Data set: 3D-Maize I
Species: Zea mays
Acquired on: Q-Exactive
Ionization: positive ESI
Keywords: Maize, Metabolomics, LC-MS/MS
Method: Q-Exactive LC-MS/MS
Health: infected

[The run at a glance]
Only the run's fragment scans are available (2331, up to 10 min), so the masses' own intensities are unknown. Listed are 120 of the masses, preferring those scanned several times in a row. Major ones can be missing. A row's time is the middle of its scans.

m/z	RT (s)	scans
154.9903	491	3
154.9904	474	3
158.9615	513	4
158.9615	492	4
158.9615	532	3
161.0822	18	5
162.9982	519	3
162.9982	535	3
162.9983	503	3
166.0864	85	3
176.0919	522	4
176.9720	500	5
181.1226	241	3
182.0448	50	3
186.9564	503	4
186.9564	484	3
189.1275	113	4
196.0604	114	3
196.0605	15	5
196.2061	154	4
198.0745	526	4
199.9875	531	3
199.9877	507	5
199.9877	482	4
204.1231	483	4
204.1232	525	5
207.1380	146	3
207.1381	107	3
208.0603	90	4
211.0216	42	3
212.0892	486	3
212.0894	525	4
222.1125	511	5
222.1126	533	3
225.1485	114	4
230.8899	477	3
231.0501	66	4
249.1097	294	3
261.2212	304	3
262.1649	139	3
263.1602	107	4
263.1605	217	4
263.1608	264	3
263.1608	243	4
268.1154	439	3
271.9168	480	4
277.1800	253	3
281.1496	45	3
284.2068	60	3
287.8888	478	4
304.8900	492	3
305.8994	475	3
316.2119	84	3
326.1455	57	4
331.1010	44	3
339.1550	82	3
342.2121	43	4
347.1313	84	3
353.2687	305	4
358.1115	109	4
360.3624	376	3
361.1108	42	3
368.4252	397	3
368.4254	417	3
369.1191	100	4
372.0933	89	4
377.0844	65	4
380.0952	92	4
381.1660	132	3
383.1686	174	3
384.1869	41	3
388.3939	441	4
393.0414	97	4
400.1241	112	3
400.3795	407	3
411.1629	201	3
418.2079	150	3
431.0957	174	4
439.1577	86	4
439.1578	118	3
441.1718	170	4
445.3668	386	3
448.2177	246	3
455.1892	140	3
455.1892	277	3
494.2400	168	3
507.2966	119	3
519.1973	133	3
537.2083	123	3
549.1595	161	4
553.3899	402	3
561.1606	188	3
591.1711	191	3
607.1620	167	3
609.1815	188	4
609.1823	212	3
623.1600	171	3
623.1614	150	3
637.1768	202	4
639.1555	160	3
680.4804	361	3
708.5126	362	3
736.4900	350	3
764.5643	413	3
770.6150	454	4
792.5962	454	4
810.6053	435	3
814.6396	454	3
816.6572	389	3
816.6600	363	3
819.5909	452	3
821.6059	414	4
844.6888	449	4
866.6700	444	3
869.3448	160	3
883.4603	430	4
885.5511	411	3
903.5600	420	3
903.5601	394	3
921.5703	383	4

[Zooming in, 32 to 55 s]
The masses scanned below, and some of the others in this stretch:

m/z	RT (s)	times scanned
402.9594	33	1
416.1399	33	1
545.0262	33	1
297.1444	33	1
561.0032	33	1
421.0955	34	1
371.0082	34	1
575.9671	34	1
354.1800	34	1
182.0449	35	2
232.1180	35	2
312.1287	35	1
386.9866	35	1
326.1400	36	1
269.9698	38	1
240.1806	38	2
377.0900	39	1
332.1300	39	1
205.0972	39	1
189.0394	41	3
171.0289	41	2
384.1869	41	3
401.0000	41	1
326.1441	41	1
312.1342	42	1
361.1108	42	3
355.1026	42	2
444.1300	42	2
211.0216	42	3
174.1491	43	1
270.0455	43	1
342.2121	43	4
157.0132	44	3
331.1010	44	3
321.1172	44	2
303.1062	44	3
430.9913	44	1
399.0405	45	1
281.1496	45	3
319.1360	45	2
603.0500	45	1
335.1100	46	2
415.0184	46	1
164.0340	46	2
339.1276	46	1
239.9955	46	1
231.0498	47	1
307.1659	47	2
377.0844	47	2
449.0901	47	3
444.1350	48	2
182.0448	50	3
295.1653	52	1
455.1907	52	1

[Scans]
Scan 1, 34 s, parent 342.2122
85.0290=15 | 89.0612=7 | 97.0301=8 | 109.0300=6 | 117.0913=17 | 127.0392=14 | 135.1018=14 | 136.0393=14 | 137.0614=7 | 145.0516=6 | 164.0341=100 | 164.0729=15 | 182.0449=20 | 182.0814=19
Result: By mass alone: 135.1018 C6H15O3+, 117.0913 C6H13O2+, 85.0290 C4H5O2+. Formula: undetermined. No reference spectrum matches.

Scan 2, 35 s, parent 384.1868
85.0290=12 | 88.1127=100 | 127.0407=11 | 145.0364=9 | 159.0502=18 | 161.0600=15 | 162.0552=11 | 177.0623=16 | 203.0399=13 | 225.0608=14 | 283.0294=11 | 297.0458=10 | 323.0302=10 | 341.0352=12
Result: Composition C15H30NO10+; not identified further. A better scan would help confirm this. (p = 0.91).
Peaks:
  85.0290 C4H5O2+
  161.0600 C10H9O2+
  162.0552 C9H8NO2+
  225.0608 C7H13O8+ (loss of C8H17NO2)

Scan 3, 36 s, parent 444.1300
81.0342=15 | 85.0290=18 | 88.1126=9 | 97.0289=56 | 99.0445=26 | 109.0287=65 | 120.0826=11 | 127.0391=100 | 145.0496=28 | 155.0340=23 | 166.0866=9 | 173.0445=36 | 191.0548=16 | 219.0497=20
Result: By mass alone: 109.0287 C6H5O2+, 99.0445 C5H7O2+, 97.0289 C5H5O2+, 88.1126 C5H14N+, 85.0290 C4H5O2+, 81.0342 C5H5O+. Formula: undetermined. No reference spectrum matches.

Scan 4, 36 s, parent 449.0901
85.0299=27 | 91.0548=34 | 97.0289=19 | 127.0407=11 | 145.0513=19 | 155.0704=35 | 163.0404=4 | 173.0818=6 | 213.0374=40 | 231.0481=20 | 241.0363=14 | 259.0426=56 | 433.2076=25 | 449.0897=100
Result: [M+Na]+ of C15H22O14; a weak lead is COC(=O)C1OC(OC2(C(=O)OC)OC(C(=O)OC)C(O)C2O)C(O)C(O)C1O or something close to it. (p = 0.51).
Peaks:
  91.0548 C7H7+
  97.0289 C5H5O2+
  155.0704 C8H11O3+
  173.0818 C8H13O4+
  213.0374 C7H10NaO6+
  231.0481 C7H12NaO7+
  259.0426 C8H12NaO8+ (loss of C7H10O6)
  449.0897 C15H22NaO14+ (precursor)
Candidates for C15H22O14 [M+Na]+, with the chance of each:
  0.28 COC(=O)C1OC(OC2(C(=O)OC)OC(C(=O)OC)C(O)C2O)C(O)C(O)C1O
  0.05 COC1C(C(=O)O)OC(OC2C(C(=O)O)OC(O)C(O)C2OC(C)=O)C(O)C1O (in silico)
  0.67 none of these

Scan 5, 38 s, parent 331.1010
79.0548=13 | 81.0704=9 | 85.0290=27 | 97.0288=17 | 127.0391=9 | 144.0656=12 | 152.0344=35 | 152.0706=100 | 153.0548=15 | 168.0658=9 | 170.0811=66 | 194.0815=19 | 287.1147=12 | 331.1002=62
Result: Ion formula probably C12H20NaO9+. Another ion of the same compound would help confirm this. Some main peaks are unassigned, so the spectrum may be mixed.

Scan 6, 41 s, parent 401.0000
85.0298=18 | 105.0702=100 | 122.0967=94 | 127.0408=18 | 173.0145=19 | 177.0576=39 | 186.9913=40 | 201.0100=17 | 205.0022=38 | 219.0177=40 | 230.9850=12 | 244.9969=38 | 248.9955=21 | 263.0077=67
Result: By mass alone: 122.0967 C8H12N+, 105.0702 C8H9+. Formula: undetermined. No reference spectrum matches.

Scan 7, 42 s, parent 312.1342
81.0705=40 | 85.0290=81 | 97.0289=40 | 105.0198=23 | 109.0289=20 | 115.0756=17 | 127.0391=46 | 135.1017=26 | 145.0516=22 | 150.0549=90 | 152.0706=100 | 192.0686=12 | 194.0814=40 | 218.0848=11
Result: Candidate ion formulas, none certain: C17H18N3O3+, score 0.80. If right, neutral C17H17N3O3, [M+H]+. Under C17H18N3O3+: fragments: 194.0814 C10H12NO3+, 152.0706 C8H10NO2+, 150.0549 C8H8NO2+, 127.0391 C6H7O3+, 115.0756 C6H11O2+, 109.0289 C6H5O2+, 97.0289 C5H5O2+, 85.0290 C4H5O2+, 81.0705 C6H9+. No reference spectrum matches.

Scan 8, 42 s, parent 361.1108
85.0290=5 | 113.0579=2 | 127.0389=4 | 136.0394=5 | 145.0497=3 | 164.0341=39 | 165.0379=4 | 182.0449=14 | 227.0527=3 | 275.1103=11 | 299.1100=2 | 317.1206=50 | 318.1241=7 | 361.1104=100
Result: Likely formula C13H22O10 ([M+Na]+, ion C13H22NaO10+).

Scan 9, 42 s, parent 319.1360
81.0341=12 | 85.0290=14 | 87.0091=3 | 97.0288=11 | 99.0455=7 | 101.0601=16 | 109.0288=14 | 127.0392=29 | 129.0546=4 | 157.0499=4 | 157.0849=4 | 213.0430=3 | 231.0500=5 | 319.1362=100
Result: By mass alone: 109.0288 C6H5O2+, 101.0601 C5H9O2+, 97.0288 C5H5O2+, 85.0290 C4H5O2+, 81.0341 C5H5O+. Formula: undetermined. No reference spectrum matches.

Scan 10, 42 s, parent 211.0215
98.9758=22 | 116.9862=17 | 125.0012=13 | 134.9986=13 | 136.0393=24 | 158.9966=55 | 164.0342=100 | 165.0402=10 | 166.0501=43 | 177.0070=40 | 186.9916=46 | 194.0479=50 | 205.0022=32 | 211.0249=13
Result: Composition C7H8NaO6+; not identified further. Another ion of the same compound would help confirm this. Some main peaks are unassigned, so the spectrum may be mixed.

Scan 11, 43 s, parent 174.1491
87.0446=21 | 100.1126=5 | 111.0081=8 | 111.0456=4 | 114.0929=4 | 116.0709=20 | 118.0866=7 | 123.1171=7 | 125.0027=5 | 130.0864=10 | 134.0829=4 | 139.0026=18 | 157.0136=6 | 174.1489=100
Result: Likely formula C9H19NO2 ([M+H]+, ion C9H20NO2+).

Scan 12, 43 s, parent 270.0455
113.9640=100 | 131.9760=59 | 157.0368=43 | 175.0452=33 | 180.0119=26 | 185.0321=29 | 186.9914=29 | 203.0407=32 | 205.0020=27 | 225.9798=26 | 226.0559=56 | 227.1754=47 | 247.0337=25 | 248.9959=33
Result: Neutral losses: CO2 to 226.0559. Formula: undetermined. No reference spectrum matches.

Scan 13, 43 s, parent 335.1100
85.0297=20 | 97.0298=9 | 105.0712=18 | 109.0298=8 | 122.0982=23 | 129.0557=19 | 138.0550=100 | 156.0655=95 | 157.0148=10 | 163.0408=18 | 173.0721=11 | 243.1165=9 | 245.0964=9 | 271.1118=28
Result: By mass alone: 129.0557 C6H9O3+. Formula: undetermined. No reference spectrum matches.

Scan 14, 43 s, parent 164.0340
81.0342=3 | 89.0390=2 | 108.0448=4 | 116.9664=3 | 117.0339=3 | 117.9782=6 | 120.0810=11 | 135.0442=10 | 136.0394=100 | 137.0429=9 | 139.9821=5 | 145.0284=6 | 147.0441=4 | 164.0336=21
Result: Composition C8H6NO3+; not identified further. A better scan would help confirm this. (p = 0.97).
Peaks:
  136.0394 C7H6NO2+ (loss of CO)
  164.0336 C8H6NO3+ (precursor)
Candidates for C8H5NO3 [M+H]+, with the chance of each:
  0.22 6-hydroxy-1,3-benzoxazole-2-carbaldehyde, O=Cc1nc2ccc(O)cc2o1
  0.11 5-hydroxy-1,3-benzoxazole-2-carbaldehyde, O=Cc1nc2cc(O)ccc2o1
  0.67 none of these

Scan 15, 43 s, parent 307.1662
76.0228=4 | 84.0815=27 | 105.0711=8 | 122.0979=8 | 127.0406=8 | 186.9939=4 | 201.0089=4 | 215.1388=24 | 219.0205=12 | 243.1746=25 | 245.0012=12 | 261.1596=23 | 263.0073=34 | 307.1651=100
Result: Ion formula probably C16H23N2O4+. A better scan would help confirm this.

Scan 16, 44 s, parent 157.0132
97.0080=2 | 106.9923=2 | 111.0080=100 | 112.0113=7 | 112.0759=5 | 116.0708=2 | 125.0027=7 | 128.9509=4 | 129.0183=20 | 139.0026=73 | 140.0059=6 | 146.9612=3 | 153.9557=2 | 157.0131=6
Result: Composition C6H5O5+; not identified further. A better scan would help confirm this. (p = 0.98).
Peaks:
  111.0080 C5H3O3+ (loss of CH2O2)
  129.0183 C5H5O4+ (loss of CO)
  157.0131 C6H5O5+ (precursor)

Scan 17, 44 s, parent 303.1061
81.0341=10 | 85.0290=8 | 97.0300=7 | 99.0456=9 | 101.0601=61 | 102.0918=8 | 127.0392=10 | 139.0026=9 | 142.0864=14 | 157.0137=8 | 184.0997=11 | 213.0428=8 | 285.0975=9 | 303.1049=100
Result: By mass alone: 102.0918 C5H12NO+, 101.0601 C5H9O2+, 85.0290 C4H5O2+, 81.0341 C5H5O+. Formula: undetermined. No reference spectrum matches.

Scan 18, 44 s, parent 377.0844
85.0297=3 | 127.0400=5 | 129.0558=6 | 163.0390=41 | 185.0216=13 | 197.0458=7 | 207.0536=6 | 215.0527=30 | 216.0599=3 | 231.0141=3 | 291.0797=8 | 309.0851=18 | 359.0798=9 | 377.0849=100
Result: [M+Na]+ of C16H18O9; probably Chlorogenic Acid, O=C(C=Cc1ccc(O)c(O)c1)OC1CC(O)(C(=O)O)CC(O)C1O or a near isomer. (p = 0.71).
Peaks:
  127.0400 C6H7O3+
  129.0558 C6H9O3+
  163.0390 C9H7O3+
  185.0216 C9H6NaO3+ (loss of C7H12O6)
  197.0458 C9H9O5+ (loss of C7H9NaO4)
  215.0527 C7H12NaO6+ (loss of C9H6O3)
  231.0141 C8H7O8+ (loss of C8H11NaO)
  377.0849 C16H18NaO9+ (precursor)
Candidates for C16H18O9 [M+Na]+, with the chance of each:
  0.14 Chlorogenic Acid, O=C(C=Cc1ccc(O)c(O)c1)OC1CC(O)(C(=O)O)CC(O)C1O
  0.06 Cryptochlorogenic acid, O=C(C=Cc1ccc(O)c(O)c1)OC1C(O)CC(O)(C(=O)O)CC1O
  0.03 1-Caffeoylquinic acid, O=C(C=Cc1ccc(O)c(O)c1)OC1(C(=O)O)CC(O)C(O)C(O)C1
  0.77 none of these

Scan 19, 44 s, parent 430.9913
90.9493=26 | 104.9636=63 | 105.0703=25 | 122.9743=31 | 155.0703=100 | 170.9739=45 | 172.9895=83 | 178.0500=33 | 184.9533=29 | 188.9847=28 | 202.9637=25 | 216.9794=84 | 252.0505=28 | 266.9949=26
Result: By mass alone: 105.0703 C8H9+. Formula: undetermined. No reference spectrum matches.

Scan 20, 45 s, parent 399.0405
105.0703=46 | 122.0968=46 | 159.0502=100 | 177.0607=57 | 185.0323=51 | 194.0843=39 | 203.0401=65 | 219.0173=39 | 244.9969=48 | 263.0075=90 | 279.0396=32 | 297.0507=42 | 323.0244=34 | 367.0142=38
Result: Neutral losses: CH4O to 367.0142. By mass alone: 122.0968 C8H12N+, 105.0703 C8H9+. Formula: undetermined. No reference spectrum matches.

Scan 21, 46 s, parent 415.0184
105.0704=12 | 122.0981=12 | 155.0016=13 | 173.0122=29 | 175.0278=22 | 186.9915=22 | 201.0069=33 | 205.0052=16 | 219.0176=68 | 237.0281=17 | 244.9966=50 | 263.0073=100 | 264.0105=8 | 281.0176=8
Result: Reads as metal adduct ion. (p = 0.69)

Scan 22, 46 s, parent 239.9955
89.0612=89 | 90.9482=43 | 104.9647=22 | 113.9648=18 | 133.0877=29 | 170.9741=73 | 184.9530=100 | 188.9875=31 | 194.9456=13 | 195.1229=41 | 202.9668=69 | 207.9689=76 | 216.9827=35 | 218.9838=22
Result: Reads as inorganic or metal-containing ion. (p = 0.80)

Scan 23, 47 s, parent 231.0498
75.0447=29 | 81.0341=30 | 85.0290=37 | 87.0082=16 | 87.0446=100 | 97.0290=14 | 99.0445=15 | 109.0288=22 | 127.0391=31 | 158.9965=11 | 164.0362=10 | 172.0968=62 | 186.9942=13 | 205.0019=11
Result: Ion formula probably C9H11O7+. (p = 0.66).
Peaks:
  75.0447 C3H7O2+ (loss of C6H4O5)
  81.0341 C5H5O+ (loss of C4H6O6)
  85.0290 C4H5O2+ (loss of C5H6O5)
  87.0082 C3H3O3+ (loss of C6H8O4)
  87.0446 C4H7O2+ (loss of C5H4O5)
  97.0290 C5H5O2+ (loss of C4H6O5)
  99.0445 C5H7O2+ (loss of C4H4O5)
  109.0288 C6H5O2+ (loss of C3H6O5)
  127.0391 C6H7O3+ (loss of C3H4O4)
Candidates for C9H14O9 [M+H-2H2O]+, with the chance of each:
  0.42 O=C(O)CC(=O)OCC1OC(O)C(O)C(O)C1O
  0.58 none of these

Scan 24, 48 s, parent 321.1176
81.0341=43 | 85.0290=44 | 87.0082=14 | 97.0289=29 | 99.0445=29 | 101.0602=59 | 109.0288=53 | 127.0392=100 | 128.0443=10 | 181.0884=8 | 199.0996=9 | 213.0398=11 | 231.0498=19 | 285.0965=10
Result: Likely formula C13H20O9 ([M+H]+, ion C13H21O9+). (p = 0.81).
Peaks:
  81.0341 C5H5O+
  85.0290 C4H5O2+
  87.0082 C3H3O3+
  97.0289 C5H5O2+
  99.0445 C5H7O2+
  101.0602 C5H9O2+
  109.0288 C6H5O2+
  127.0392 C6H7O3+ (loss of C7H14O6)
  231.0498 C9H11O7+ (loss of C4H10O2)
  285.0965 C13H17O7+ (loss of 2 H2O)

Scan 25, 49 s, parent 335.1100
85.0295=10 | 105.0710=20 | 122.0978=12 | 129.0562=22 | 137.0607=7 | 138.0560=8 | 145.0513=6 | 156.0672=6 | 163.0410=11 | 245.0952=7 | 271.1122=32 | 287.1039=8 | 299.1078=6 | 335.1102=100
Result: By mass alone: 138.0560 C7H8NO2+, 137.0607 C8H9O2+, 105.0710 C8H9+, 85.0295 C4H5O2+. Formula: undetermined. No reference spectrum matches.

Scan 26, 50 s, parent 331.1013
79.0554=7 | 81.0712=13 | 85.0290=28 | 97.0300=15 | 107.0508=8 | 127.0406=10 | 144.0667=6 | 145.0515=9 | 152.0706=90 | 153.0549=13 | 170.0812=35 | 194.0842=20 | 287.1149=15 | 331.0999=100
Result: Ion formula probably C12H20NaO9+. Another ion of the same compound would help confirm this. Some main peaks are unassigned, so the spectrum may be mixed.

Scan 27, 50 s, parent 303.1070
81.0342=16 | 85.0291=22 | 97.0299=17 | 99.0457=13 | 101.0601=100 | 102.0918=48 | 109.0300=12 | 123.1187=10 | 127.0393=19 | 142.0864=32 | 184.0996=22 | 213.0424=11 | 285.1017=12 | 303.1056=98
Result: Appears at about the same time as scan 24, and the two masses fit one molecule, C13H20O9, as [M+H]+ there and [M+H-H2O]+ here. Going by this scan only: By mass alone: 127.0393 C6H7O3+, 102.0918 C5H12NO+, 101.0601 C5H9O2+, 85.0291 C4H5O2+, 81.0342 C5H5O+. Formula: undetermined. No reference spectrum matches.

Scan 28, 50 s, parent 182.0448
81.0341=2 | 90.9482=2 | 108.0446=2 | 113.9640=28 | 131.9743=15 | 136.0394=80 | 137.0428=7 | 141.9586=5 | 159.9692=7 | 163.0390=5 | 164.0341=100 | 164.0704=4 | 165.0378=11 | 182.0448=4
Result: [M+H]+ of C8H7NO4, probably DIBOA, O=C1C(O)Oc2ccccc2N1O. (p = 0.76).
Peaks:
  136.0394 C7H6NO2+ (loss of CH2O2)
  164.0341 C8H6NO3+ (loss of H2O)
  182.0448 C8H8NO4+ (precursor)
Candidates for C8H7NO4 [M+H]+, with the chance of each:
  0.76 DIBOA, O=C1C(O)Oc2ccccc2N1O
  0.04 O=C1Nc2ccc(O)cc2OC1O
  0.20 none of these

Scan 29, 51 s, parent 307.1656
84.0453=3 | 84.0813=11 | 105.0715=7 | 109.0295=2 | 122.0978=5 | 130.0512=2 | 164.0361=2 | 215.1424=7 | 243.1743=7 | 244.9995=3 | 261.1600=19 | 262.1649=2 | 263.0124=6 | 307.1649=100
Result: Likely formula C16H22N2O4 ([M+H]+, ion C16H23N2O4+). A better scan would help confirm this. (p = 0.76).
Peaks:
  84.0453 C4H6NO+
  84.0813 C5H10N+
  109.0295 C6H5O2+ (loss of C10H18N2O2)
  215.1424 C15H19O+ (loss of CH4N2O3)
  261.1600 C15H21N2O2+ (loss of CH2O2)
  307.1649 C16H23N2O4+ (precursor)

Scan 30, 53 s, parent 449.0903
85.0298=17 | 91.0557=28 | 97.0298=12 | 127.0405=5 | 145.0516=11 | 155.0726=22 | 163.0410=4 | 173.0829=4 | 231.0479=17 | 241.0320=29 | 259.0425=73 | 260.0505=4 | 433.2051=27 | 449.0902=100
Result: Likely formula C15H22O14 ([M+Na]+, ion C15H22NaO14+). A better scan would help confirm this. (p = 0.71).
Peaks:
  231.0479 C7H12NaO7+
  241.0320 C8H10NaO7+
  259.0425 C8H12NaO8+ (loss of C7H10O6)
  449.0902 C15H22NaO14+ (precursor)
Candidates for C15H22O14 [M+Na]+, with the chance of each:
  0.13 COC(=O)C1OC(OC2(C(=O)OC)OC(C(=O)OC)C(O)C2O)C(O)C(O)C1O
  0.87 none of these

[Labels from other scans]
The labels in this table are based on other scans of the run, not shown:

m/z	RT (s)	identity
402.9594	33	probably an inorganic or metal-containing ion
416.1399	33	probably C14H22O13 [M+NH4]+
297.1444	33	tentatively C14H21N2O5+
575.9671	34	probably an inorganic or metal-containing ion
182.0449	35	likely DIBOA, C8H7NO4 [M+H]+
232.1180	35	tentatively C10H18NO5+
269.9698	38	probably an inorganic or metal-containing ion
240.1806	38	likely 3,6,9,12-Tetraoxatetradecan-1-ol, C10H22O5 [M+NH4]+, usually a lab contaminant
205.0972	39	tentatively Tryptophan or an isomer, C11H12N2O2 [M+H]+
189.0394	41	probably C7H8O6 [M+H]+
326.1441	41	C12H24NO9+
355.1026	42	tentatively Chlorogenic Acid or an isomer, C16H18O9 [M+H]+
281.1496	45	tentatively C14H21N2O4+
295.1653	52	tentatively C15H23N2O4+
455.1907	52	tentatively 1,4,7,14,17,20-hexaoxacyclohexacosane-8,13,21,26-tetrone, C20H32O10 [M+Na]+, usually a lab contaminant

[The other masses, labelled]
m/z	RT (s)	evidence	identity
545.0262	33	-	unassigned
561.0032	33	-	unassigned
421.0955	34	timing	probably [M+Na]+ of the molecule that gives 416.1399 (C14H22O13)
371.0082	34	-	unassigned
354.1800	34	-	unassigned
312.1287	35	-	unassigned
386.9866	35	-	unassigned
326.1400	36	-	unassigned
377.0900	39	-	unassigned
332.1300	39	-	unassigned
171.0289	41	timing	probably [M+H-H2O]+ of the molecule that gives 189.0394 (C7H8O6)
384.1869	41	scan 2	probably C15H30NO10+
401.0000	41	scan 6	unassigned
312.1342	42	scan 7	unassigned
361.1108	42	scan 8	probably C13H22O10 [M+Na]+
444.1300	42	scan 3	unassigned
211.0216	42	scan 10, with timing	probably [M+Na]+ of the molecule that gives 189.0394 (C7H8O6)
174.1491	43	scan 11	probably C9H19NO2 [M+H]+
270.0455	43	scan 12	unassigned
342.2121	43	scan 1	unassigned
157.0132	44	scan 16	probably C6H5O5+
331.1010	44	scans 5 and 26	tentatively C12H20NaO9+ (the spectrum may be mixed)
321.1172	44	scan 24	probably C13H20O9 [M+H]+
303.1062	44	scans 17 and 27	unassigned
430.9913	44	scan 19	unassigned
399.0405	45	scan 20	unassigned
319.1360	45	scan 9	unassigned
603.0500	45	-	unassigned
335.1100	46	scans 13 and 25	unassigned
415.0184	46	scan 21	probably a metal adduct ion
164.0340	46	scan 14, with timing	probably [M+H-H2O]+ of the molecule that gives 182.0448 (likely DIBOA)
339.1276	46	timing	probably [M+H]+ of the molecule that gives 361.1108 (C13H22O10)
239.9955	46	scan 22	probably an inorganic or metal-containing ion
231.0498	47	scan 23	tentatively C9H11O7+
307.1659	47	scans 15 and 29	probably C16H22N2O4 [M+H]+
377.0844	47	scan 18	likely Chlorogenic Acid or an isomer, C16H18O9 [M+Na]+
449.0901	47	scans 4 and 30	tentatively COC(=O)C1OC(OC2(C(=O)OC)OC(C(=O)OC)C(O)C2O)C(O)C(O)C1O or an isomer, C15H22O14 [M+Na]+
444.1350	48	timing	probably [M+NH4]+ of the molecule that gives 449.0901 (C15H22O14)
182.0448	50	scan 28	likely DIBOA, C8H7NO4 [M+H]+

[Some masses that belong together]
- At 33 s, 2 masses probably come from one molecule, C14H22O13: 416.1399 [M+NH4]+ and 421.0955 [M+Na]+.
- At 41 s, 3 masses probably come from one molecule, C7H8O6: 189.0394 [M+H]+, 211.0216 [M+Na]+ and 171.0289 [M+H-H2O]+.
- At 42 s, 2 masses probably come from one molecule, C13H22O10: 361.1108 [M+Na]+ and 339.1276 [M+H]+.
- At 47 s, 2 masses probably come from one molecule, tentatively COC(=O)C1OC(OC2(C(=O)OC)OC(C(=O)OC)C(O)C2O)C(O)C(O)C1O or an isomer (C15H22O14): 449.0901 [M+Na]+ and 444.1350 [M+NH4]+.
- At 50 s, 2 masses probably come from one molecule, likely DIBOA (C8H7NO4): 182.0448 [M+H]+ and 164.0340 [M+H-H2O]+.